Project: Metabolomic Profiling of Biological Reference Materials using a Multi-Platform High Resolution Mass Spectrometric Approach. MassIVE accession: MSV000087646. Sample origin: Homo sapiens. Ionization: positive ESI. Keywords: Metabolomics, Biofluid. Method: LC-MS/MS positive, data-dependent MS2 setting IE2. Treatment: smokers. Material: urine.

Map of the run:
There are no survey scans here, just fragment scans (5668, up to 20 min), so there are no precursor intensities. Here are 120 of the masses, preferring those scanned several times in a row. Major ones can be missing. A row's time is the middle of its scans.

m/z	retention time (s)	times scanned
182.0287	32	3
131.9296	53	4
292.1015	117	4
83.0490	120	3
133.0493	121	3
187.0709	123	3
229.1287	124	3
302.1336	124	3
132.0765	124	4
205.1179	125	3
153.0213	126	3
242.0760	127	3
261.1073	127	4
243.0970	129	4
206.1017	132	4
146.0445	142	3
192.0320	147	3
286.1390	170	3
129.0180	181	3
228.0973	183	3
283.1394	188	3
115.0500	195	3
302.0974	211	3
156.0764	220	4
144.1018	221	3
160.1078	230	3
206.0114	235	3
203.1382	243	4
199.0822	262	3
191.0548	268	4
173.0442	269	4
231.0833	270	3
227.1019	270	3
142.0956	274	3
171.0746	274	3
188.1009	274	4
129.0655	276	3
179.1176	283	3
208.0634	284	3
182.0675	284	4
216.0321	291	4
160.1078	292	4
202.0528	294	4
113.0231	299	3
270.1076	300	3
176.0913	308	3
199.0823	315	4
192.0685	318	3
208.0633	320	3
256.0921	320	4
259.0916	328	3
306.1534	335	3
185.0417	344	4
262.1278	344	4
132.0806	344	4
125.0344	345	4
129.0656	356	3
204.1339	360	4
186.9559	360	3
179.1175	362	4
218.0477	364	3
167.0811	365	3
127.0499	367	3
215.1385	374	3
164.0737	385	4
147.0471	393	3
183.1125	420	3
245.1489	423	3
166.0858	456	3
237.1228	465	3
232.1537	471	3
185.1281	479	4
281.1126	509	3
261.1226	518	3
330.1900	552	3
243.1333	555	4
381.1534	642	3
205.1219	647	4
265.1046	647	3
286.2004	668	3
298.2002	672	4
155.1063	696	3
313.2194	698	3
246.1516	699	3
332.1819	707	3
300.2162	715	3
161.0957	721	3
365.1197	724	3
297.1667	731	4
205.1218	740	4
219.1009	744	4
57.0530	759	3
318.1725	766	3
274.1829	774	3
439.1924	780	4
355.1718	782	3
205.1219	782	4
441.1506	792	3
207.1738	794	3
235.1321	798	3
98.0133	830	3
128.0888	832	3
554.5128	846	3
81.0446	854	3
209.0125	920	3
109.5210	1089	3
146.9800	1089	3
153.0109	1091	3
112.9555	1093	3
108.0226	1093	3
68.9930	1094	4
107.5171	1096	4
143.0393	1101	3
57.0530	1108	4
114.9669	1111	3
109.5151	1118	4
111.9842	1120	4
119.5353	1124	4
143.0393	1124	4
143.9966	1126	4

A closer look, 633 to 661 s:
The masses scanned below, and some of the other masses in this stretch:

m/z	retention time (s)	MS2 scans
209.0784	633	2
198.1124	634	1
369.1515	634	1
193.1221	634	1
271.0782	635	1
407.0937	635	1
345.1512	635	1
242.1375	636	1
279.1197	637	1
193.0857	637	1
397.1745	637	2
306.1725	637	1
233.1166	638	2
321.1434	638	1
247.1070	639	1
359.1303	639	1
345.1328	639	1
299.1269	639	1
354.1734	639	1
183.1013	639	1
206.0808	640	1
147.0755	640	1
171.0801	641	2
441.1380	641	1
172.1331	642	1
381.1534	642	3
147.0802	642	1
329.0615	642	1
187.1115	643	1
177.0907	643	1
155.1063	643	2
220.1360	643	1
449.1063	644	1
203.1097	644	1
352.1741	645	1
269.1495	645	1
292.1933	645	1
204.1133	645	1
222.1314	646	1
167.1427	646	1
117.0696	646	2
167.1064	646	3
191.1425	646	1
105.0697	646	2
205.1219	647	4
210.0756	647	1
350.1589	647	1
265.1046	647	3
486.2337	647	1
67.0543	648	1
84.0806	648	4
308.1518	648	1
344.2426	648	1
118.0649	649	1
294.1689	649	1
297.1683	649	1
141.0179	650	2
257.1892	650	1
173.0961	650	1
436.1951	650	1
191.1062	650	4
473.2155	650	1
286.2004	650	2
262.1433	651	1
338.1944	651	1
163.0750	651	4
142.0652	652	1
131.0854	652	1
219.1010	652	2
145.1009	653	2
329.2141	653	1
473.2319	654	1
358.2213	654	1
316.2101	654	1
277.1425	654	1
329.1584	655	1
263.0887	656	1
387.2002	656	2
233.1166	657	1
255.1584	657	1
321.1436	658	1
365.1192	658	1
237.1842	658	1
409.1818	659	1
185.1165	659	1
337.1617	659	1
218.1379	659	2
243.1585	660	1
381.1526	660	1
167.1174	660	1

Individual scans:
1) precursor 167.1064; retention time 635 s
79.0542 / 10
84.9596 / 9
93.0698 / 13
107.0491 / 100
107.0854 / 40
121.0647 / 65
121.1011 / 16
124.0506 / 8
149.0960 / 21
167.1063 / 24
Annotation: Composition C10H15O2+; not identified further. (p = 1.00).
Fragment ions: 167.1063 C10H15O2+ precursor; 149.0960 C10H13O+ loss of H2O; 121.1011 C9H13+ loss of CH2O2; 121.0647 C8H9O+ loss of C2H6O; 107.0854 C8H11+ loss of C2H4O2; 107.0491 C7H7O+ loss of C3H8O; 93.0698 C7H9+ loss of C3H6O2; 79.0542 C6H7+ loss of C4H8O2

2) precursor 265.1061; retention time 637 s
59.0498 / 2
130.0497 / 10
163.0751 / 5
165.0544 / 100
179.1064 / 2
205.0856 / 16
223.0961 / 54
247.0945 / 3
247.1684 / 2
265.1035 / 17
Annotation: Composition C14H17O5+; not identified further. (p = 0.98).
Fragment ions: 265.1035 C14H17O5+ precursor; 223.0961 C12H15O4+ loss of C2H2O; 205.0856 C12H13O3+ loss of C2H4O2; 165.0544 C9H9O3+; 163.0751 C10H11O2+

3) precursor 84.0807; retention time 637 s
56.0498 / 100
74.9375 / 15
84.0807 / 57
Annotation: Likely formula C5H9N ([M+H]+, ion C5H10N+). This scan alone may not settle the call. (p = 0.82).
Fragment ions: 84.0807 C5H10N+ precursor; 56.0498 C3H6N+ loss of C2H4

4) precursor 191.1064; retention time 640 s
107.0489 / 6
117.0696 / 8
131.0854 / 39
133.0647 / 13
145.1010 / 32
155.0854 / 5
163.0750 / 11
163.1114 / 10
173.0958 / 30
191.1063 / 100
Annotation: Composition C12H15O2+; not identified further. (p = 1.00).
Fragment ions: 191.1063 C12H15O2+ precursor; 173.0958 C12H13O+ loss of H2O; 163.1114 C11H15O+ loss of CO; 163.0750 C10H11O2+ loss of C2H4; 155.0854 C12H11+ loss of 2 H2O; 145.1010 C11H13+ loss of CH2O2; 133.0647 C9H9O+ loss of C3H6O; 131.0854 C10H11+ loss of C2H4O2; 117.0696 C9H9+ loss of C3H6O2; 107.0489 C7H7O+ loss of C5H8O

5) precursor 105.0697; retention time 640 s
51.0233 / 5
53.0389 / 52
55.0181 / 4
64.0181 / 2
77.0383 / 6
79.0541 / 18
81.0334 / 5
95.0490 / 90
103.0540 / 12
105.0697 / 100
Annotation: Composition C8H9+; not identified further.

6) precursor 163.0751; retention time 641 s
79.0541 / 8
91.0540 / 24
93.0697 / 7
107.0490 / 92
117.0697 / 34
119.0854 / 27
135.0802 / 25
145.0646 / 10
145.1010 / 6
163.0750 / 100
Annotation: Composition C10H11O2+; not identified further. Possibly formed in the source. (p = 1.00).
Fragment ions: 163.0750 C10H11O2+ precursor; 145.0646 C10H9O+ loss of H2O; 135.0802 C9H11O+ loss of CO; 119.0854 C9H11+ loss of CO2; 117.0697 C9H9+ loss of CH2O2; 107.0490 C7H7O+ loss of C3H4O; 93.0697 C7H9+ loss of C3H2O2; 91.0540 C7H7+ loss of C3H4O2; 79.0541 C6H7+ loss of C4H4O2

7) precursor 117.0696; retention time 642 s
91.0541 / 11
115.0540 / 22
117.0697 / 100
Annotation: Composition C9H9+; not identified further.

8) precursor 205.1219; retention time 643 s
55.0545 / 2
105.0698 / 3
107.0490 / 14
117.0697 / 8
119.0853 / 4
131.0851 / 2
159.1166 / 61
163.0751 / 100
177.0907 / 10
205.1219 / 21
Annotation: Composition C13H17O2+; not identified further. (p = 1.00). Likely class: Phenylpropanoic acids.
Fragment ions: 205.1219 C13H17O2+ precursor; 177.0907 C11H13O2+ loss of C2H4; 163.0751 C10H11O2+ loss of C3H6; 159.1166 C12H15+ loss of CH2O2; 119.0853 C9H11+ loss of C4H6O2; 117.0697 C9H9+ loss of C4H8O2; 107.0490 C7H7O+ loss of C6H10O

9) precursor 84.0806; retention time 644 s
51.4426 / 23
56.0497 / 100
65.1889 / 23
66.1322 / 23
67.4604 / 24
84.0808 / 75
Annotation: Likely formula C5H9N ([M+H]+, ion C5H10N+). This scan alone may not settle the call. (p = 0.90).
Fragment ions: 84.0808 C5H10N+ precursor; 56.0497 C3H6N+ loss of C2H4
Possible structures for C5H9N [M+H]+ (probability): 31% Pentanenitrile, CCCCC#N; 5% 2-Methylbutyronitrile, CCC(C)C#N; 3% 1-methyl-1-azaspiro[2.2]pentane, CN1CC12CC2; 61% none of these

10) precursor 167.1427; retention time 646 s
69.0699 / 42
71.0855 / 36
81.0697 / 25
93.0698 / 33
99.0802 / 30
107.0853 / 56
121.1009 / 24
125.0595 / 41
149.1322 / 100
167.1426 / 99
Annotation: Composition C11H19O+; not identified further. (p = 1.00).
Fragment ions: 167.1426 C11H19O+ precursor; 149.1322 C11H17+ loss of H2O; 121.1009 C9H13+ loss of C2H6O; 107.0853 C8H11+ loss of C3H8O; 99.0802 C6H11O+ loss of C5H8; 93.0698 C7H9+ loss of C4H10O; 81.0697 C6H9+ loss of C5H10O; 71.0855 C5H11+ loss of C6H8O; 69.0699 C5H9+ loss of C6H10O

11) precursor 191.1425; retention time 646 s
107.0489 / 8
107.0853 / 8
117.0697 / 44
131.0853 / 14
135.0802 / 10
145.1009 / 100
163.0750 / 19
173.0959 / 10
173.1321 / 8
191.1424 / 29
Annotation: Composition C13H19O+; not identified further. (p = 1.00).
Fragment ions: 191.1424 C13H19O+ precursor; 173.1321 C13H17+ loss of H2O; 145.1009 C11H13+ loss of C2H6O; 135.0802 C9H11O+ loss of C4H8; 131.0853 C10H11+ loss of C3H8O; 117.0697 C9H9+ loss of C4H10O; 107.0853 C8H11+ loss of C5H8O; 107.0489 C7H7O+ loss of C6H12

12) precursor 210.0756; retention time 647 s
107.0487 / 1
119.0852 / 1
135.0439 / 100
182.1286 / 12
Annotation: Composition C10H12NO4+; not identified further. (p = 0.93).
Fragment ions: 135.0439 C8H7O2+ loss of C2H5NO2

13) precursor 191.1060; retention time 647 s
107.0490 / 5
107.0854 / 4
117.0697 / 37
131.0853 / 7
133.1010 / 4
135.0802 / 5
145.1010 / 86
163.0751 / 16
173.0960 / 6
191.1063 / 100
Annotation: Composition C12H15O2+; not identified further. Possibly formed in the source. (p = 1.00).
Fragment ions: 191.1063 C12H15O2+ precursor; 173.0960 C12H13O+ loss of H2O; 163.0751 C10H11O2+ loss of C2H4; 145.1010 C11H13+ loss of CH2O2; 135.0802 C9H11O+ loss of C3H4O; 133.1010 C10H13+ loss of C2H2O2; 131.0853 C10H11+ loss of C2H4O2; 117.0697 C9H9+ loss of C3H6O2; 107.0854 C8H11+ loss of C4H4O2; 107.0490 C7H7O+ loss of C5H8O

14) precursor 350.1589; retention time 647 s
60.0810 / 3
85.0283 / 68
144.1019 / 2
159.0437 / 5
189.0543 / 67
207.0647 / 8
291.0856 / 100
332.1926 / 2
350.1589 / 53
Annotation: Composition C18H24NO6+; not identified further. (p = 0.92).
Fragment ions: 350.1589 C18H24NO6+ precursor; 291.0856 C15H15O6+ loss of C3H9N; 207.0647 C11H11O4+; 189.0543 C11H9O3+; 159.0437 C10H7O2+; 85.0283 C4H5O2+

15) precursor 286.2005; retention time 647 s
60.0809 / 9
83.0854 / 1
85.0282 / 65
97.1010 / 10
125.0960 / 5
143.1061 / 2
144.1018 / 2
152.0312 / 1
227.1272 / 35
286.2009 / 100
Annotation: Composition C15H28NO4+; not identified further. (p = 1.00). Likely class: Fatty Acyls.
Fragment ions: 286.2009 C15H28NO4+ precursor; 227.1272 C12H19O4+ loss of C3H9N; 125.0960 C8H13O+; 97.1010 C7H13+; 85.0282 C4H5O2+; 60.0809 C3H10N+

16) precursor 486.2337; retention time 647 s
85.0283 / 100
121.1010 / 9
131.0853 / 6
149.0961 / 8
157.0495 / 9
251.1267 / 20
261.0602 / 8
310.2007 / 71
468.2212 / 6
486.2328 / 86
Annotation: Likely formula C23H35NO10 ([M+H]+, ion C23H36NO10+). (p = 0.90). Likely class: Fatty Acyls.
Fragment ions: 486.2328 C23H36NO10+ precursor; 468.2212 C23H34NO9+ loss of H2O; 310.2007 C17H28NO4+; 261.0602 C10H13O8+; 251.1267 C14H19O4+; 157.0495 C7H9O4+; 149.0961 C10H13O+; 131.0853 C10H11+; 121.1010 C9H13+; 85.0283 C4H5O2+

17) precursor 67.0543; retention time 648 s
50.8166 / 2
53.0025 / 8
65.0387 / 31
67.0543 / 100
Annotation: Composition C5H7+; not identified further. This scan alone may not settle the call.

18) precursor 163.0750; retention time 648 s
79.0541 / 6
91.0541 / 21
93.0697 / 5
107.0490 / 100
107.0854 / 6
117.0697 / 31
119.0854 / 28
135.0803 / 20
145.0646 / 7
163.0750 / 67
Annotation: Composition C10H11O2+; not identified further. Possibly formed in the source. (p = 1.00).
Fragment ions: 163.0750 C10H11O2+ precursor; 145.0646 C10H9O+ loss of H2O; 135.0803 C9H11O+ loss of CO; 119.0854 C9H11+ loss of CO2; 117.0697 C9H9+ loss of CH2O2; 107.0854 C8H11+ loss of C2O2; 107.0490 C7H7O+ loss of C3H4O; 93.0697 C7H9+ loss of C3H2O2; 91.0541 C7H7+ loss of C3H4O2; 79.0541 C6H7+ loss of C4H4O2

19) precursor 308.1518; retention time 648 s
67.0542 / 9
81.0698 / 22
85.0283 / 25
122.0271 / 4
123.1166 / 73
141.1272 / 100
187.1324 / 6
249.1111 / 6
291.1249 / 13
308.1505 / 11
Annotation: Composition C13H26NO5S+; not identified further. (p = 0.95).
Fragment ions: 308.1505 C13H26NO5S+ precursor; 291.1249 C13H23O5S+ loss of NH3; 187.1324 C10H19O3+; 141.1272 C9H17O+; 123.1166 C9H15+; 122.0271 C3H8NO2S+; 85.0283 C4H5O2+; 81.0698 C6H9+; 67.0542 C5H7+

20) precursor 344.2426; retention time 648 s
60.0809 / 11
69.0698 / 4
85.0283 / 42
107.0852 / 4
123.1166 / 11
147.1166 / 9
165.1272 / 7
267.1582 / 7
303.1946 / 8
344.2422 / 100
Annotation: [M+H]+ of CAR 11:1;O, C18H33NO5 (rule-based lipid annotation). The places of the oxygens and of any double bond are not determined.
Fragment ions: 344.2422 C18H34NO5+ precursor; 267.1582 C15H23O4+; 165.1272 C11H17O+; 147.1166 C11H15+; 123.1166 C9H15+; 107.0852 C8H11+; 85.0283 C4H5O2+; 69.0698 C5H9+; 60.0809 C3H10N+

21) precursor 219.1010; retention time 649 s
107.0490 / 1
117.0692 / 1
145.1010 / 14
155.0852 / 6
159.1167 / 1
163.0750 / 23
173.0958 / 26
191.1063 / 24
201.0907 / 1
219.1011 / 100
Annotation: Composition C13H15O3+; not identified further. (p = 1.00). Likely class: Phenylpropanoic acids.
Fragment ions: 219.1011 C13H15O3+ precursor; 191.1063 C12H15O2+ loss of CO; 173.0958 C12H13O+ loss of CH2O2; 163.0750 C10H11O2+ loss of C3H4O; 155.0852 C12H11+ loss of CH2O2 + H2O; 145.1010 C11H13+ loss of C2H2O3; 117.0692 C9H9+

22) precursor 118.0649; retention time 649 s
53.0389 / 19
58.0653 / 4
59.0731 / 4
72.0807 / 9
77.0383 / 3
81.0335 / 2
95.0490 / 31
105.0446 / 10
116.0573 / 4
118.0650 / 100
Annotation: Composition C8H8N+; not identified further.

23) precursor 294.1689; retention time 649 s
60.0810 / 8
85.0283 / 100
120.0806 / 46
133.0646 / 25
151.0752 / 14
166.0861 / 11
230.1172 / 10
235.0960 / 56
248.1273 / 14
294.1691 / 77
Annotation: Composition C16H24NO4+; not identified further. (p = 0.99).
Fragment ions: 294.1691 C16H24NO4+ precursor; 248.1273 C14H18NO3+ loss of C2H6O; 235.0960 C13H15O4+ loss of C3H9N; 230.1172 C14H16NO2+; 166.0861 C9H12NO2+; 151.0752 C9H11O2+; 133.0646 C9H9O+; 120.0806 C8H10N+; 85.0283 C4H5O2+; 60.0810 C3H10N+

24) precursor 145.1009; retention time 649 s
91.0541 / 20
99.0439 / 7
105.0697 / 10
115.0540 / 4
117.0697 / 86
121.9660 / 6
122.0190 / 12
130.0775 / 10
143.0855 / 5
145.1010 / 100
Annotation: Composition C11H13+; not identified further. (p = 1.00).
Fragment ions: 145.1010 C11H13+ precursor; 130.0775 C10H10+•; 117.0697 C9H9+ loss of C2H4; 115.0540 C9H7+ loss of C2H6; 105.0697 C8H9+ loss of C3H4; 91.0541 C7H7+ loss of C4H6

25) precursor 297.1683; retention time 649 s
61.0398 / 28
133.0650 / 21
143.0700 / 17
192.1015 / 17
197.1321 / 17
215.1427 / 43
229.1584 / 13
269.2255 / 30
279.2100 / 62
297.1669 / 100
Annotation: Best ion formula, uncertain: C16H25O5+. This scan alone may not settle the call. (p = 0.59).
Fragment ions: 297.1669 C16H25O5+ precursor; 215.1427 C15H19O+; 197.1321 C15H17+; 143.0700 C7H11O3+; 133.0650 C9H9O+

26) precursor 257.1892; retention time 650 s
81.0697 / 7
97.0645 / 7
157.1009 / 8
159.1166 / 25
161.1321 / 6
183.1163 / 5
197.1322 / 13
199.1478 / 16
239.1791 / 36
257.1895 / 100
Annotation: Composition C18H25O+; not identified further. (p = 1.00).
Fragment ions: 257.1895 C18H25O+ precursor; 239.1791 C18H23+ loss of H2O; 199.1478 C15H19+ loss of C3H6O; 197.1322 C15H17+ loss of C3H8O; 183.1163 C14H15+ loss of C4H10O; 161.1321 C12H17+ loss of C6H8O; 159.1166 C12H15+ loss of C6H10O; 157.1009 C12H13+; 97.0645 C6H9O+; 81.0697 C6H9+
Possible structures (probability): 9% CC12CCC3=C4CCCCC4(O)CCC3C1CCC2=O as [M+H-H2O]+; 6% CC12CCC3=C4CCCC=C4CCC3C1CCC2=O as [M+H]+; 5% 19-Nordehydroepiandrosterone, CC12CCC3C4CCC(O)CC4=CCC3C1CCC2=O as [M+H-H2O]+; 80% none of these

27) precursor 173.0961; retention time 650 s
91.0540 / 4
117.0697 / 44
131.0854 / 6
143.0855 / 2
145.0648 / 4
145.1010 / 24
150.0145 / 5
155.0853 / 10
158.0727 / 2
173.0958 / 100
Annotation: Composition C12H13O+; not identified further. Possibly formed in the source. (p = 1.00).
Fragment ions: 173.0958 C12H13O+ precursor; 155.0853 C12H11+ loss of H2O; 145.1010 C11H13+ loss of CO; 145.0648 C10H9O+ loss of C2H4; 143.0855 C11H11+ loss of CH2O; 131.0854 C10H11+ loss of C2H2O; 117.0697 C9H9+ loss of C3H4O; 91.0540 C7H7+ loss of C5H6O

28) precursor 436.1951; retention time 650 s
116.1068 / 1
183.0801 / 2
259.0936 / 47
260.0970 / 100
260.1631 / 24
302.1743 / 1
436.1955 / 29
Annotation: Composition C22H30NO8+; not identified further. This scan alone may not settle the call. Much of the strong signal is not assigned to this ion.

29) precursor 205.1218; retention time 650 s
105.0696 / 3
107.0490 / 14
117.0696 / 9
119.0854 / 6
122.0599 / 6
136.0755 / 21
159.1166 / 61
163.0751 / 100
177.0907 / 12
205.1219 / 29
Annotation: Composition C13H17O2+; not identified further. (p = 1.00).
Fragment ions: 205.1219 C13H17O2+ precursor; 177.0907 C11H13O2+ loss of C2H4; 163.0751 C10H11O2+ loss of C3H6; 159.1166 C12H15+ loss of CH2O2; 119.0854 C9H11+ loss of C4H6O2; 117.0696 C9H9+ loss of C4H8O2; 107.0490 C7H7O+ loss of C6H10O

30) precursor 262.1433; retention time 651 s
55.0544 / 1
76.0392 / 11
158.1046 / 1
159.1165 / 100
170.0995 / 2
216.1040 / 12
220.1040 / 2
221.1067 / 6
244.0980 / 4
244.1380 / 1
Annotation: Likely formula C15H19NO3 ([M+H]+, ion C15H20NO3+). (p = 0.93). Likely class: Carboxylic acids and derivatives.
Fragment ions: 159.1165 C12H15+; 76.0392 C2H6NO2+

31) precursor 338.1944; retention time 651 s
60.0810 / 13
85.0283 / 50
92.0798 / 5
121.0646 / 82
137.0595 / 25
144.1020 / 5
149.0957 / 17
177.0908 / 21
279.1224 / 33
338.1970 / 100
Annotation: Best ion formula, uncertain: C18H28NO5+. (p = 0.69).
Fragment ions: 338.1970 C18H28NO5+ precursor; 279.1224 C15H19O5+ loss of C3H9N; 177.0908 C11H13O2+; 149.0957 C10H13O+; 144.1020 C7H14NO2+; 137.0595 C8H9O2+; 121.0646 C8H9O+; 85.0283 C4H5O2+; 60.0810 C3H10N+

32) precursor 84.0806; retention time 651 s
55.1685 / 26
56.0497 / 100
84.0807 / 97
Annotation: Composition C5H10N+; not identified further. This scan alone may not settle the call. (p = 0.98).
Fragment ions: 84.0807 C5H10N+ precursor; 56.0497 C3H6N+ loss of C2H4
Possible structures for C5H11NO [M+H-H2O]+ (probability): 8% Prolinol, OCC1CCCN1; 3% piperidin-4-ol, OC1CCNCC1; 89% none of these

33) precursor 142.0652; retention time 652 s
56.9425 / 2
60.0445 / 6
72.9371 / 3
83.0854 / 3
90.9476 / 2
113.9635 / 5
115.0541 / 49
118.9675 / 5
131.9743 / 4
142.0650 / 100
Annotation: Composition C10H8N+; not identified further. (p = 0.99).
Fragment ions: 142.0650 C10H8N+ precursor; 115.0541 C9H7+ loss of HCN

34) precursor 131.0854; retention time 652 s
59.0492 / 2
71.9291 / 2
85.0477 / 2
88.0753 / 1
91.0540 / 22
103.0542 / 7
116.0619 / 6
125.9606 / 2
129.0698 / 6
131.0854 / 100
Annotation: Composition C10H11+; not identified further. (p = 1.00).
Fragment ions: 131.0854 C10H11+ precursor; 116.0619 C9H8+•; 103.0542 C8H7+ loss of C2H4; 91.0540 C7H7+ loss of C3H4

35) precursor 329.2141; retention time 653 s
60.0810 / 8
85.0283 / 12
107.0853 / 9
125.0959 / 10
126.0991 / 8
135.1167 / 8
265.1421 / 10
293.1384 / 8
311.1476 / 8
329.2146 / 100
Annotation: By mass alone: 135.1167 C10H15+, 125.0959 C8H13O+, 107.0853 C8H11+, 85.0283 C4H5O2+, 60.0810 C3H10N+.

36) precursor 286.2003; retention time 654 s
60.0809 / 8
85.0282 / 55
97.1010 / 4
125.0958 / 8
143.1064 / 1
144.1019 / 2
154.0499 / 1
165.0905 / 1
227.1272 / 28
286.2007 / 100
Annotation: Composition C15H28NO4+; not identified further. (p = 1.00). Likely class: Fatty Acyls.
Fragment ions: 286.2007 C15H28NO4+ precursor; 227.1272 C12H19O4+ loss of C3H9N; 125.0958 C8H13O+; 97.1010 C7H13+; 85.0282 C4H5O2+; 60.0809 C3H10N+

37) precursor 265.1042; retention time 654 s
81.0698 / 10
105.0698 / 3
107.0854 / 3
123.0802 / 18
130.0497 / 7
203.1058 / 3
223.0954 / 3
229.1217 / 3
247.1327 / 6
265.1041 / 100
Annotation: Best ion formula, uncertain: C12H18NaO5+. This ion alone may not settle the call. (p = 0.89).
Fragment ions: 265.1041 C12H18NaO5+ precursor; 223.0954 C12H15O4+; 123.0802 C8H11O+; 107.0854 C8H11+; 105.0698 C8H9+; 81.0698 C6H9+

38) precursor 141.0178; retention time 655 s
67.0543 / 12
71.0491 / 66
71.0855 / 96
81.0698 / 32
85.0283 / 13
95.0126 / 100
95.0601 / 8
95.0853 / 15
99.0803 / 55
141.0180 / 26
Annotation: Composition C6H5O4+; not identified further.

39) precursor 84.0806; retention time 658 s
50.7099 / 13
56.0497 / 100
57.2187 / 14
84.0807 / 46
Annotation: Composition C5H10N+; not identified further. This scan alone may not settle the call. (p = 0.98).
Fragment ions: 84.0807 C5H10N+ precursor; 56.0497 C3H6N+ loss of C2H4

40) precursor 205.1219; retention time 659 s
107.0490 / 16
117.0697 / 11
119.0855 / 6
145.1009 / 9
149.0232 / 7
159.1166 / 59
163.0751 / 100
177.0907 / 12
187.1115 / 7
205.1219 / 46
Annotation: Likely 2-Hydroxyibuprofen, CC(C(=O)O)c1ccc(CC(C)(C)O)cc1 or a close isomer (C13H18O3, [M+H-H2O]+). (p = 0.80). Likely class: Phenylpropanoic acids.
Fragment ions: 205.1219 C13H17O2+ precursor; 187.1115 C13H15O+ loss of H2O; 177.0907 C11H13O2+ loss of C2H4; 163.0751 C10H11O2+ loss of C3H6; 159.1166 C12H15+ loss of CH2O2; 145.1009 C11H13+ loss of C2H4O2; 119.0855 C9H11+ loss of C4H6O2; 117.0697 C9H9+ loss of C4H8O2; 107.0490 C7H7O+ loss of C6H10O
Possible structures for C13H18O3 [M+H-H2O]+ (probability): 45% 2-Hydroxyibuprofen, CC(C(=O)O)c1ccc(CC(C)(C)O)cc1; 3% 1-Hydroxyibuprofen, CC(C(=O)O)c1ccc(C(O)C(C)C)cc1; 52% none of these

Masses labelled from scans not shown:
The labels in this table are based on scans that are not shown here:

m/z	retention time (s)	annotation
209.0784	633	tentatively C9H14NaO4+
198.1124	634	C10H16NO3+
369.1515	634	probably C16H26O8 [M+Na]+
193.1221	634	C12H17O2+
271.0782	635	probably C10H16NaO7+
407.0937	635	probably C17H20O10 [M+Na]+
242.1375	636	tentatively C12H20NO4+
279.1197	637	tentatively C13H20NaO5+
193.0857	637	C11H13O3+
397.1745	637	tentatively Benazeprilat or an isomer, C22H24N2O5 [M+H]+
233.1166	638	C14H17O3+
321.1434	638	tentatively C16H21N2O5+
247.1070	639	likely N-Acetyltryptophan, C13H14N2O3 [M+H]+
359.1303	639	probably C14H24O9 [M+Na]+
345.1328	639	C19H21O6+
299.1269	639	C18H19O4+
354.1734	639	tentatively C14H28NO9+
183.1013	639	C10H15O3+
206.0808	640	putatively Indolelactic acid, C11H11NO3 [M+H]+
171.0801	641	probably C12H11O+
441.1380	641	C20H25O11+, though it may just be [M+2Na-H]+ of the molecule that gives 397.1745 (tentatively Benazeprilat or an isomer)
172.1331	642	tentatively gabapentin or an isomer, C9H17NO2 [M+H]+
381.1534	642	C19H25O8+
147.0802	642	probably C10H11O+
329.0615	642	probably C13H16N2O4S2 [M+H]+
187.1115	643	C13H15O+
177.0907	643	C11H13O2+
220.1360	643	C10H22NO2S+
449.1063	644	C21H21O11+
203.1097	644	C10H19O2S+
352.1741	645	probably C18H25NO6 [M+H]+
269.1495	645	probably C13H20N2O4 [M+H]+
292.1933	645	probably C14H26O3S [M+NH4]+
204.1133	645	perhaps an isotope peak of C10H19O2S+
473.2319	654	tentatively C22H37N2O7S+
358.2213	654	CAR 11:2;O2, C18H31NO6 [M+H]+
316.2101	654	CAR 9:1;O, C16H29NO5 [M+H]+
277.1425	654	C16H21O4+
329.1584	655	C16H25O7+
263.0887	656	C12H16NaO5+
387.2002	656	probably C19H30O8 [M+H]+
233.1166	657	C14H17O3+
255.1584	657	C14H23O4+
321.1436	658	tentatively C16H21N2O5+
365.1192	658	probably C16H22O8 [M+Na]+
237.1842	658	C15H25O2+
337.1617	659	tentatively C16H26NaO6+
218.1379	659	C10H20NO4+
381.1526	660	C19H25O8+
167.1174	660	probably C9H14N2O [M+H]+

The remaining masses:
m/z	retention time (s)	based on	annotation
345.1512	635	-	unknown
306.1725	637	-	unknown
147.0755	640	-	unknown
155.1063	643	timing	probably [M+H-NH3]+ of the molecule that gives 172.1331 (tentatively gabapentin or an isomer)
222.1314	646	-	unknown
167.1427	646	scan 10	C11H19O+
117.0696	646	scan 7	probably C9H9+
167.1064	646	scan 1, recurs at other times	C10H15O2+ (perhaps background, or a peak's tail)
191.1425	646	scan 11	C13H19O+
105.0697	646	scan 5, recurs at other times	probably C8H9+ (perhaps background, or a peak's tail)
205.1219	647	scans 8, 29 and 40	likely 2-Hydroxyibuprofen or an isomer, C13H18O3 [M+H-H2O]+
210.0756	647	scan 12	C10H12NO4+
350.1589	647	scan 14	C18H24NO6+
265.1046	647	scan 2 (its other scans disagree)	C14H17O5+
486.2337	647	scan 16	probably C23H35NO10 [M+H]+
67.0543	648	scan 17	probably C5H7+
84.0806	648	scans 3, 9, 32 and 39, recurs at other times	probably C5H9N [M+H]+ (perhaps background, or a peak's tail)
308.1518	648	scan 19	C13H26NO5S+
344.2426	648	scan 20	CAR 11:1;O, C18H33NO5 [M+H]+
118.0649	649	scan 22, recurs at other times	probably C8H8N+ (perhaps background, or a peak's tail)
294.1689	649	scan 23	C16H24NO4+
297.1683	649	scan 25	tentatively C16H25O5+
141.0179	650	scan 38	probably C6H5O4+
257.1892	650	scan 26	C18H25O+
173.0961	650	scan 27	C12H13O+
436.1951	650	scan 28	probably C22H30NO8+ (the spectrum may be mixed)
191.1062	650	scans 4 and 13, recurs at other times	C12H15O2+ (perhaps background, or a peak's tail)
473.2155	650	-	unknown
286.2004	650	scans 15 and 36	C15H28NO4+
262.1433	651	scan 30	probably C15H19NO3 [M+H]+
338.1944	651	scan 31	tentatively C18H28NO5+
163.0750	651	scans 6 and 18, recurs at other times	C10H11O2+ (perhaps background, or a peak's tail)
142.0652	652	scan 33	C10H8N+
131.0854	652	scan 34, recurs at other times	C10H11+ (perhaps background, or a peak's tail)
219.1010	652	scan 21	C13H15O3+
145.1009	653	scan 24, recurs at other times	C11H13+ (perhaps background, or a peak's tail)
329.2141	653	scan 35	unknown
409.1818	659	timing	probably [M+Na]+ of the molecule that gives 387.2002 (C19H30O8)
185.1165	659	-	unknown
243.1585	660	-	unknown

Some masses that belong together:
- At 642 s, 2 masses probably come from one molecule, tentatively gabapentin or an isomer (C9H17NO2): 172.1331 [M+H]+ and 155.1063 [M+H-NH3]+.
- At 656 s, 2 masses probably come from one molecule, C19H30O8: 387.2002 [M+H]+ and 409.1818 [M+Na]+.